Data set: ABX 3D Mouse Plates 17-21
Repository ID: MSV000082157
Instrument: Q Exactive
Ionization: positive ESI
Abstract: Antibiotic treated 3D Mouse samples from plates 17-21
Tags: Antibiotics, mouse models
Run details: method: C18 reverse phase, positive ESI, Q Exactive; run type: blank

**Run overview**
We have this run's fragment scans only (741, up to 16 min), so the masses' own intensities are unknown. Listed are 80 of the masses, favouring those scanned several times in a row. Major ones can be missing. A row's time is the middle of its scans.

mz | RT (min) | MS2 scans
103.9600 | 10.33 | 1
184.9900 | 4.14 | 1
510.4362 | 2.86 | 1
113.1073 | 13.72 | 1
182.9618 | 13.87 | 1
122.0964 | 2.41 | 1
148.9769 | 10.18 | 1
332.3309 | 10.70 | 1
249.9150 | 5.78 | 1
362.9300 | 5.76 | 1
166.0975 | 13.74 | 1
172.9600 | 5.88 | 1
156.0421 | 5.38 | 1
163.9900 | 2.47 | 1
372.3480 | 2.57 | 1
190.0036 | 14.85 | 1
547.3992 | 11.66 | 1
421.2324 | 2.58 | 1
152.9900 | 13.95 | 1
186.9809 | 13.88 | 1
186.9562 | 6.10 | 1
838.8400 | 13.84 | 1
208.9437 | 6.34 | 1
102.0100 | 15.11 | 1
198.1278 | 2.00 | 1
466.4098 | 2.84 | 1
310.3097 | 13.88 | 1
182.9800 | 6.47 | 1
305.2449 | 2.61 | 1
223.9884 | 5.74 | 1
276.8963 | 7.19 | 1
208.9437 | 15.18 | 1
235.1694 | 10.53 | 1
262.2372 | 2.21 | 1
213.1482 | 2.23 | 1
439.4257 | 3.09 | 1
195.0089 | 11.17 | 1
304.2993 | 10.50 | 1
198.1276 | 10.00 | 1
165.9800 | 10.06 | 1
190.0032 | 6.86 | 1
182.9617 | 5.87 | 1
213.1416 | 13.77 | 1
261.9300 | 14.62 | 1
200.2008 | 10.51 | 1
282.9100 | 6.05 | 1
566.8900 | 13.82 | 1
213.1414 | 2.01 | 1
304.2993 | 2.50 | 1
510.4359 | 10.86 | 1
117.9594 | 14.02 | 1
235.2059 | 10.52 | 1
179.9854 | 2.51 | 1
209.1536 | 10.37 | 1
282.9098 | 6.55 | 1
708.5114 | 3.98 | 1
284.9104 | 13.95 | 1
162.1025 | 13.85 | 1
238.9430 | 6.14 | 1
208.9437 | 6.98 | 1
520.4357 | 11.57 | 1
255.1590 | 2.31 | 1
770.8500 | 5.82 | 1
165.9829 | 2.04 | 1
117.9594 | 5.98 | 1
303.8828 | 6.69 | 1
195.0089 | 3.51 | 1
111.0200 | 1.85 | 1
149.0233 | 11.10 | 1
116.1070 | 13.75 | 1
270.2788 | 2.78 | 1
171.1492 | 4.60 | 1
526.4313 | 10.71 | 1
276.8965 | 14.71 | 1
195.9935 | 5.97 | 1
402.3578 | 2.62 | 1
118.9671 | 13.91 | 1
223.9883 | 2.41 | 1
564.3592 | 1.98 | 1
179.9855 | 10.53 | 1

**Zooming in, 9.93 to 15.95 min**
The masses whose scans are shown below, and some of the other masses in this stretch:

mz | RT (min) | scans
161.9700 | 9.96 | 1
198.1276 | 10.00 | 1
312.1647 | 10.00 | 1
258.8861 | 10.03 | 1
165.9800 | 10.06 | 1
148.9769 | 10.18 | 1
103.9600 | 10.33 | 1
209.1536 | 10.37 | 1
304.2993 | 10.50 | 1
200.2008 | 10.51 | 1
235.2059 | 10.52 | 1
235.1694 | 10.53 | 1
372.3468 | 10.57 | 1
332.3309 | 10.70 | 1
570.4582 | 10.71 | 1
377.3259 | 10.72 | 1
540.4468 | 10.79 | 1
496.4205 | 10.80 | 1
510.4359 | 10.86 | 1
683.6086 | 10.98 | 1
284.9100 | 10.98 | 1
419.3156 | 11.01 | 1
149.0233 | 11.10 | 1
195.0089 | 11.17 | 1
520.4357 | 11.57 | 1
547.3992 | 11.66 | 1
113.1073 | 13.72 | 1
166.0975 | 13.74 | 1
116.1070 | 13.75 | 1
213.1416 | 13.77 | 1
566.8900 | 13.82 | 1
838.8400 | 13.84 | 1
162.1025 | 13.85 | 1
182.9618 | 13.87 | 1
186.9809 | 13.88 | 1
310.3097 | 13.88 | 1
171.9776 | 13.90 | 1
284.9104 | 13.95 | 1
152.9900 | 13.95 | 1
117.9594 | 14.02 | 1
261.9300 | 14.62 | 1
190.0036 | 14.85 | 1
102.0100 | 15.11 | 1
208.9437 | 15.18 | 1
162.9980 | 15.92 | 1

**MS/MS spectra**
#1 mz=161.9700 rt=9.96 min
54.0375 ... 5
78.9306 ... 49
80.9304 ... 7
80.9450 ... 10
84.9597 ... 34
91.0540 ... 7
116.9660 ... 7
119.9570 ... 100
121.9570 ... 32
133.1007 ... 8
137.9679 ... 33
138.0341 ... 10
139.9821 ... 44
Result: Reads as inorganic or metal-containing ion.

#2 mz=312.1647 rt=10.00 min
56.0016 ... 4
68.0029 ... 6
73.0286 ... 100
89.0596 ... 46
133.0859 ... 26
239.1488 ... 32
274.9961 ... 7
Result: Ion C12H26NO8+, likely [M+NH4]+ of C12H22O8; structure open.
Candidates for C12H22O8 [M+NH4]+, with the chance of each: 18% O=COCCOCCOCCOCCOCCOC=O (in silico); 82% other
Peaks: 239.1488: C10H23O6+ loss of C2H3NO2; 133.0859: C6H13O3+; 89.0596: C4H9O2+; 73.0286: C3H5O2+

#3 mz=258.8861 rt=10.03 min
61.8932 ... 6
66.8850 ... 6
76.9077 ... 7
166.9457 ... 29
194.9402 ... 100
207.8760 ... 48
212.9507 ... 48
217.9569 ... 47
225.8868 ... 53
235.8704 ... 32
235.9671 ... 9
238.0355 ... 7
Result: Reads as inorganic or metal-containing ion.

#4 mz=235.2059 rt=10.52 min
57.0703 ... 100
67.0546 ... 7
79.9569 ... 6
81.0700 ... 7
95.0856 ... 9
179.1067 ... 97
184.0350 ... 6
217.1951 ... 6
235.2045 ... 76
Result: Tentative composition C16H27O+.
Peaks: 235.2045: C16H27O+ (precursor); 217.1951: C16H25+ loss of H2O; 95.0856: C7H11+; 81.0700: C6H9+; 67.0546: C5H7+; 57.0703: C4H9+

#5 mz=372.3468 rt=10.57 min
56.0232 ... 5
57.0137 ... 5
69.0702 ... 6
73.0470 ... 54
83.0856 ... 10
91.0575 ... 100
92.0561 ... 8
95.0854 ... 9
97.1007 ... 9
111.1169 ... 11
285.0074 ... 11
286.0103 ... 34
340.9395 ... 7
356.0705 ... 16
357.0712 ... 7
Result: No formula scored well. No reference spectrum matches.

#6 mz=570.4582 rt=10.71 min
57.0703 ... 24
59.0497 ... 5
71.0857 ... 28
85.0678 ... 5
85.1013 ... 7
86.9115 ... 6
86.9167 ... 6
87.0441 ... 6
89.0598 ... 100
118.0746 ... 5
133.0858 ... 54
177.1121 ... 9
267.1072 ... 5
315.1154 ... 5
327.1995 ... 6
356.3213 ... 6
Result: [M+NH4]+ of C29H60O9; a weak lead is CCCCCCCCCCCCCOCCOCCOCCOCCOCCOCCOCCOCCO or something close to it. Likely class: Organooxygen compounds.
Peaks: 267.1072: C10H19O8+; 177.1121: C8H17O4+; 133.0858: C6H13O3+; 89.0598: C4H9O2+; 87.0441: C4H7O2+; 85.1013: C6H13+; 71.0857: C5H11+; 59.0497: C3H7O+; 57.0703: C4H9+

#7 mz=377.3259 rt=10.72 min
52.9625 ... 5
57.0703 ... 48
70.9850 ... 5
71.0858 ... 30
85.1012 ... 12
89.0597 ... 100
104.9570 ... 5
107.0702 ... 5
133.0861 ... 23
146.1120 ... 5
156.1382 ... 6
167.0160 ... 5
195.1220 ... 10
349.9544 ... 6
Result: [M+H]+ of C21H44O5; a weak lead is 2-[2-[2-(2-tridecoxyethoxy)ethoxy]ethoxy]ethanol, CCCCCCCCCCCCCOCCOCCOCCOCCO or something close to it.
Candidates for C21H44O5 [M+H]+, with the chance of each: 41% 2-[2-[2-(2-tridecoxyethoxy)ethoxy]ethoxy]ethanol, CCCCCCCCCCCCCOCCOCCOCCOCCO; 59% other
Peaks: 195.1220: C8H19O5+; 107.0702: C4H11O3+; 85.1012: C6H13+; 71.0858: C5H11+; 57.0703: C4H9+

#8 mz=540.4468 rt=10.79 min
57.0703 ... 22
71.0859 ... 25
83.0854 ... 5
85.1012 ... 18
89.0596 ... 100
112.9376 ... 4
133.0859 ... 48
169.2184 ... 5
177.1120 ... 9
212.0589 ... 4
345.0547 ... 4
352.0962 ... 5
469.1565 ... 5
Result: [M+NH4]+ of C28H58O8; a weak lead is CCCCCCCCCCCCCCOCCOCCOCCOCCOCCOCCOCCO or something close to it. Likely class: Organooxygen compounds.
Candidates for C28H58O8 [M+NH4]+, with the chance of each: 36% CCCCCCCCCCCCCCOCCOCCOCCOCCOCCOCCOCCO; 64% other
Peaks: 85.1012: C6H13+; 83.0854: C6H11+; 71.0859: C5H11+; 57.0703: C4H9+

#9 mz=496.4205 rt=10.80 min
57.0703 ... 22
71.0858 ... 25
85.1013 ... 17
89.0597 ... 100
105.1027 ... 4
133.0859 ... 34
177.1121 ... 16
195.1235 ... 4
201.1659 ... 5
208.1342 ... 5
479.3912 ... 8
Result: [M+NH4]+ of C26H54O7; a weak lead is 3,6,9,12,15,18-Hexaoxadotriacontan-1-ol, CCCCCCCCCCCCCCOCCOCCOCCOCCOCCOCCO or something close to it.
Candidates for C26H54O7 [M+NH4]+, with the chance of each: 35% 3,6,9,12,15,18-Hexaoxadotriacontan-1-ol, CCCCCCCCCCCCCCOCCOCCOCCOCCOCCOCCO; 65% other
Peaks: 208.1342: C12H18NO2+; 195.1235: C8H19O5+; 85.1013: C6H13+; 71.0858: C5H11+; 57.0703: C4H9+

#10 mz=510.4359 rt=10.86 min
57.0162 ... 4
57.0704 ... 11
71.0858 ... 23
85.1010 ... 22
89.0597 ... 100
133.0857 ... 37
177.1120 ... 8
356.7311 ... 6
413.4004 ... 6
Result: [M+NH4]+ of C27H56O7; a weak lead is CCCCCCCCCCCCCCCOCCOCCOCCOCCOCCOCCO or something close to it.
Candidates for C27H56O7 [M+NH4]+, with the chance of each: 38% CCCCCCCCCCCCCCCOCCOCCOCCOCCOCCOCCO; 62% other
Peaks: 413.4004: C26H53O3+; 85.1010: C6H13+; 71.0858: C5H11+; 57.0704: C4H9+

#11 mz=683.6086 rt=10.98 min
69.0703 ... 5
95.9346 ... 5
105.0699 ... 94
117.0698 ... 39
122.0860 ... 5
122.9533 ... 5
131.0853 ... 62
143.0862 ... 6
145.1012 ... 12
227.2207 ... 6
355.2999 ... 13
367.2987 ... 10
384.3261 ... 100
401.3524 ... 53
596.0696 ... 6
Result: Tentative formulas, best first: C44H79N2O3+ 0.70. Top candidate: [M+H]+ of C44H78N2O3. If C44H79N2O3+: peaks explained: 401.3524 C26H45N2O+, 384.3261 C26H42NO+, 367.2987 C26H39O+, 355.2999 C25H39O+, 145.1012 C11H13+, 143.0862 C11H11+, 131.0853 C10H11+, 117.0698 C9H9+, 105.0699 C8H9+, 69.0703 C5H9+. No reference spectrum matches.

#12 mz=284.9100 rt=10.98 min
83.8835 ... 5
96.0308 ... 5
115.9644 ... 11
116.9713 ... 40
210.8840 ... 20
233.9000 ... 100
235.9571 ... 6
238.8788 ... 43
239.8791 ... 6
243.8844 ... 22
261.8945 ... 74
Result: Reads as inorganic or metal-containing ion.

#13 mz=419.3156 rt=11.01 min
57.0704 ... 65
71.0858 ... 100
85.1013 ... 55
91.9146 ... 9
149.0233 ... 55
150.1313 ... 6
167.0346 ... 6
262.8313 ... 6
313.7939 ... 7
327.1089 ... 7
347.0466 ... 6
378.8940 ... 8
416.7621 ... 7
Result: Ion C26H43O4+, likely [M+H]+ of C26H42O4; structure open.
Peaks: 167.0346: C8H7O4+; 149.0233: C8H5O3+; 85.1013: C6H13+; 71.0858: C5H11+; 57.0704: C4H9+

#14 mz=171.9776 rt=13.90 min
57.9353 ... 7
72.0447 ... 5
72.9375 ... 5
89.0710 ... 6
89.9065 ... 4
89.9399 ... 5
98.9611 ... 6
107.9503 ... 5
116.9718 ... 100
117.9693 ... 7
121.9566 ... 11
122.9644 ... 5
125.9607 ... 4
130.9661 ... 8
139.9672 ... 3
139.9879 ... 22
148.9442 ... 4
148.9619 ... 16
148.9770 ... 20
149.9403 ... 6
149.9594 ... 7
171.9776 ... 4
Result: Reads as inorganic or metal-containing ion.

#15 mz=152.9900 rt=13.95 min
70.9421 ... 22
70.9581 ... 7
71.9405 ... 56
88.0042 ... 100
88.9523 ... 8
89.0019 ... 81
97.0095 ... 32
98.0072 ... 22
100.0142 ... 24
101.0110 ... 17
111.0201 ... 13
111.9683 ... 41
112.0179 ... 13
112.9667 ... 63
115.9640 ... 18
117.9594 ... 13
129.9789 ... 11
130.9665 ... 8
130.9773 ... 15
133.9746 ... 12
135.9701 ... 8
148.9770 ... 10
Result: Reads as inorganic or metal-containing ion. This scan alone may not settle the call.

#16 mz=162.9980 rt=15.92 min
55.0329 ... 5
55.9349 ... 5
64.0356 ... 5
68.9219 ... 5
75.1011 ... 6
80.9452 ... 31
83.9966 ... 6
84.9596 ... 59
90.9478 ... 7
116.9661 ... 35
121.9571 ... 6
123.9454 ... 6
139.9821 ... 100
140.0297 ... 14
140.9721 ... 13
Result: Reads as inorganic or metal-containing ion.

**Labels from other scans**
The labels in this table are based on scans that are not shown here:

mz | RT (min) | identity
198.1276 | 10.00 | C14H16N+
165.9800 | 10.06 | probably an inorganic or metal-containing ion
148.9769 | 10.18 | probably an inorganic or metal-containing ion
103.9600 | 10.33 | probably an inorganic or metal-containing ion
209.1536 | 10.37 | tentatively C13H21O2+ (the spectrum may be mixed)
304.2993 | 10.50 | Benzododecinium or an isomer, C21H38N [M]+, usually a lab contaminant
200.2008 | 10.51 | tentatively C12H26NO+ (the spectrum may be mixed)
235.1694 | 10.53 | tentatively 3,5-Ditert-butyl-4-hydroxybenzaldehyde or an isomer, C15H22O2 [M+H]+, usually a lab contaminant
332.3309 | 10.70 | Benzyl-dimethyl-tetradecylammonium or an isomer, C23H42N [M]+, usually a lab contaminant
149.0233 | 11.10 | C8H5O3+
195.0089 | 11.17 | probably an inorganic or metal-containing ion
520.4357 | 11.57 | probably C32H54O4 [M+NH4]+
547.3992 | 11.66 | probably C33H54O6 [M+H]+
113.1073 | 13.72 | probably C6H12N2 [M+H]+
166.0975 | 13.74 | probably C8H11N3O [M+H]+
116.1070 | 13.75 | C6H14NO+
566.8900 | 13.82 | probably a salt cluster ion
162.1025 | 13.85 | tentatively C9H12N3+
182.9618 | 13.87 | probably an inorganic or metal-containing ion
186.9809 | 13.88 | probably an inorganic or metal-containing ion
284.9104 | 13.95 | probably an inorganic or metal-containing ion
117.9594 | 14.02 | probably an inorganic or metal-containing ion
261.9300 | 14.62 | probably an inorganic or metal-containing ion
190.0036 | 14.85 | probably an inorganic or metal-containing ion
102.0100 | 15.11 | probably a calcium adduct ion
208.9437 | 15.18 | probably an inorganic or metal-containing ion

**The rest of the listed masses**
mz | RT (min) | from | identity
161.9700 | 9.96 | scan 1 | probably an inorganic or metal-containing ion
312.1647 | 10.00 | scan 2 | probably C12H22O8 [M+NH4]+
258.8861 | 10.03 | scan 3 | probably an inorganic or metal-containing ion
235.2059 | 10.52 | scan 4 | tentatively C16H27O+
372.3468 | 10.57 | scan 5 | no label
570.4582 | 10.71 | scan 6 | tentatively CCCCCCCCCCCCCOCCOCCOCCOCCOCCOCCOCCOCCO or an isomer, C29H60O9 [M+NH4]+, usually a lab contaminant
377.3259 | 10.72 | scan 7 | tentatively 2-[2-[2-(2-tridecoxyethoxy)ethoxy]ethoxy]ethanol or an isomer, C21H44O5 [M+H]+, usually a lab contaminant
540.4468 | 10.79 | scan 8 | tentatively CCCCCCCCCCCCCCOCCOCCOCCOCCOCCOCCOCCO or an isomer, C28H58O8 [M+NH4]+, usually a lab contaminant
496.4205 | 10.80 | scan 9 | tentatively 3,6,9,12,15,18-Hexaoxadotriacontan-1-ol or an isomer, C26H54O7 [M+NH4]+, usually a lab contaminant
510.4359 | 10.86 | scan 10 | tentatively CCCCCCCCCCCCCCCOCCOCCOCCOCCOCCOCCO or an isomer, C27H56O7 [M+NH4]+, usually a lab contaminant
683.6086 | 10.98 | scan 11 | no label
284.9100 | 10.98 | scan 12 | probably an inorganic or metal-containing ion
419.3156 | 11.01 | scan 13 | probably C26H42O4 [M+H]+
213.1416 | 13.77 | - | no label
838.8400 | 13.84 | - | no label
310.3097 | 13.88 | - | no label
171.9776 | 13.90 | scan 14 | probably an inorganic or metal-containing ion
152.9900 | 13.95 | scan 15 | probably an inorganic or metal-containing ion
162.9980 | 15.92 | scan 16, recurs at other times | probably an inorganic or metal-containing ion (perhaps background, or a peak's tail)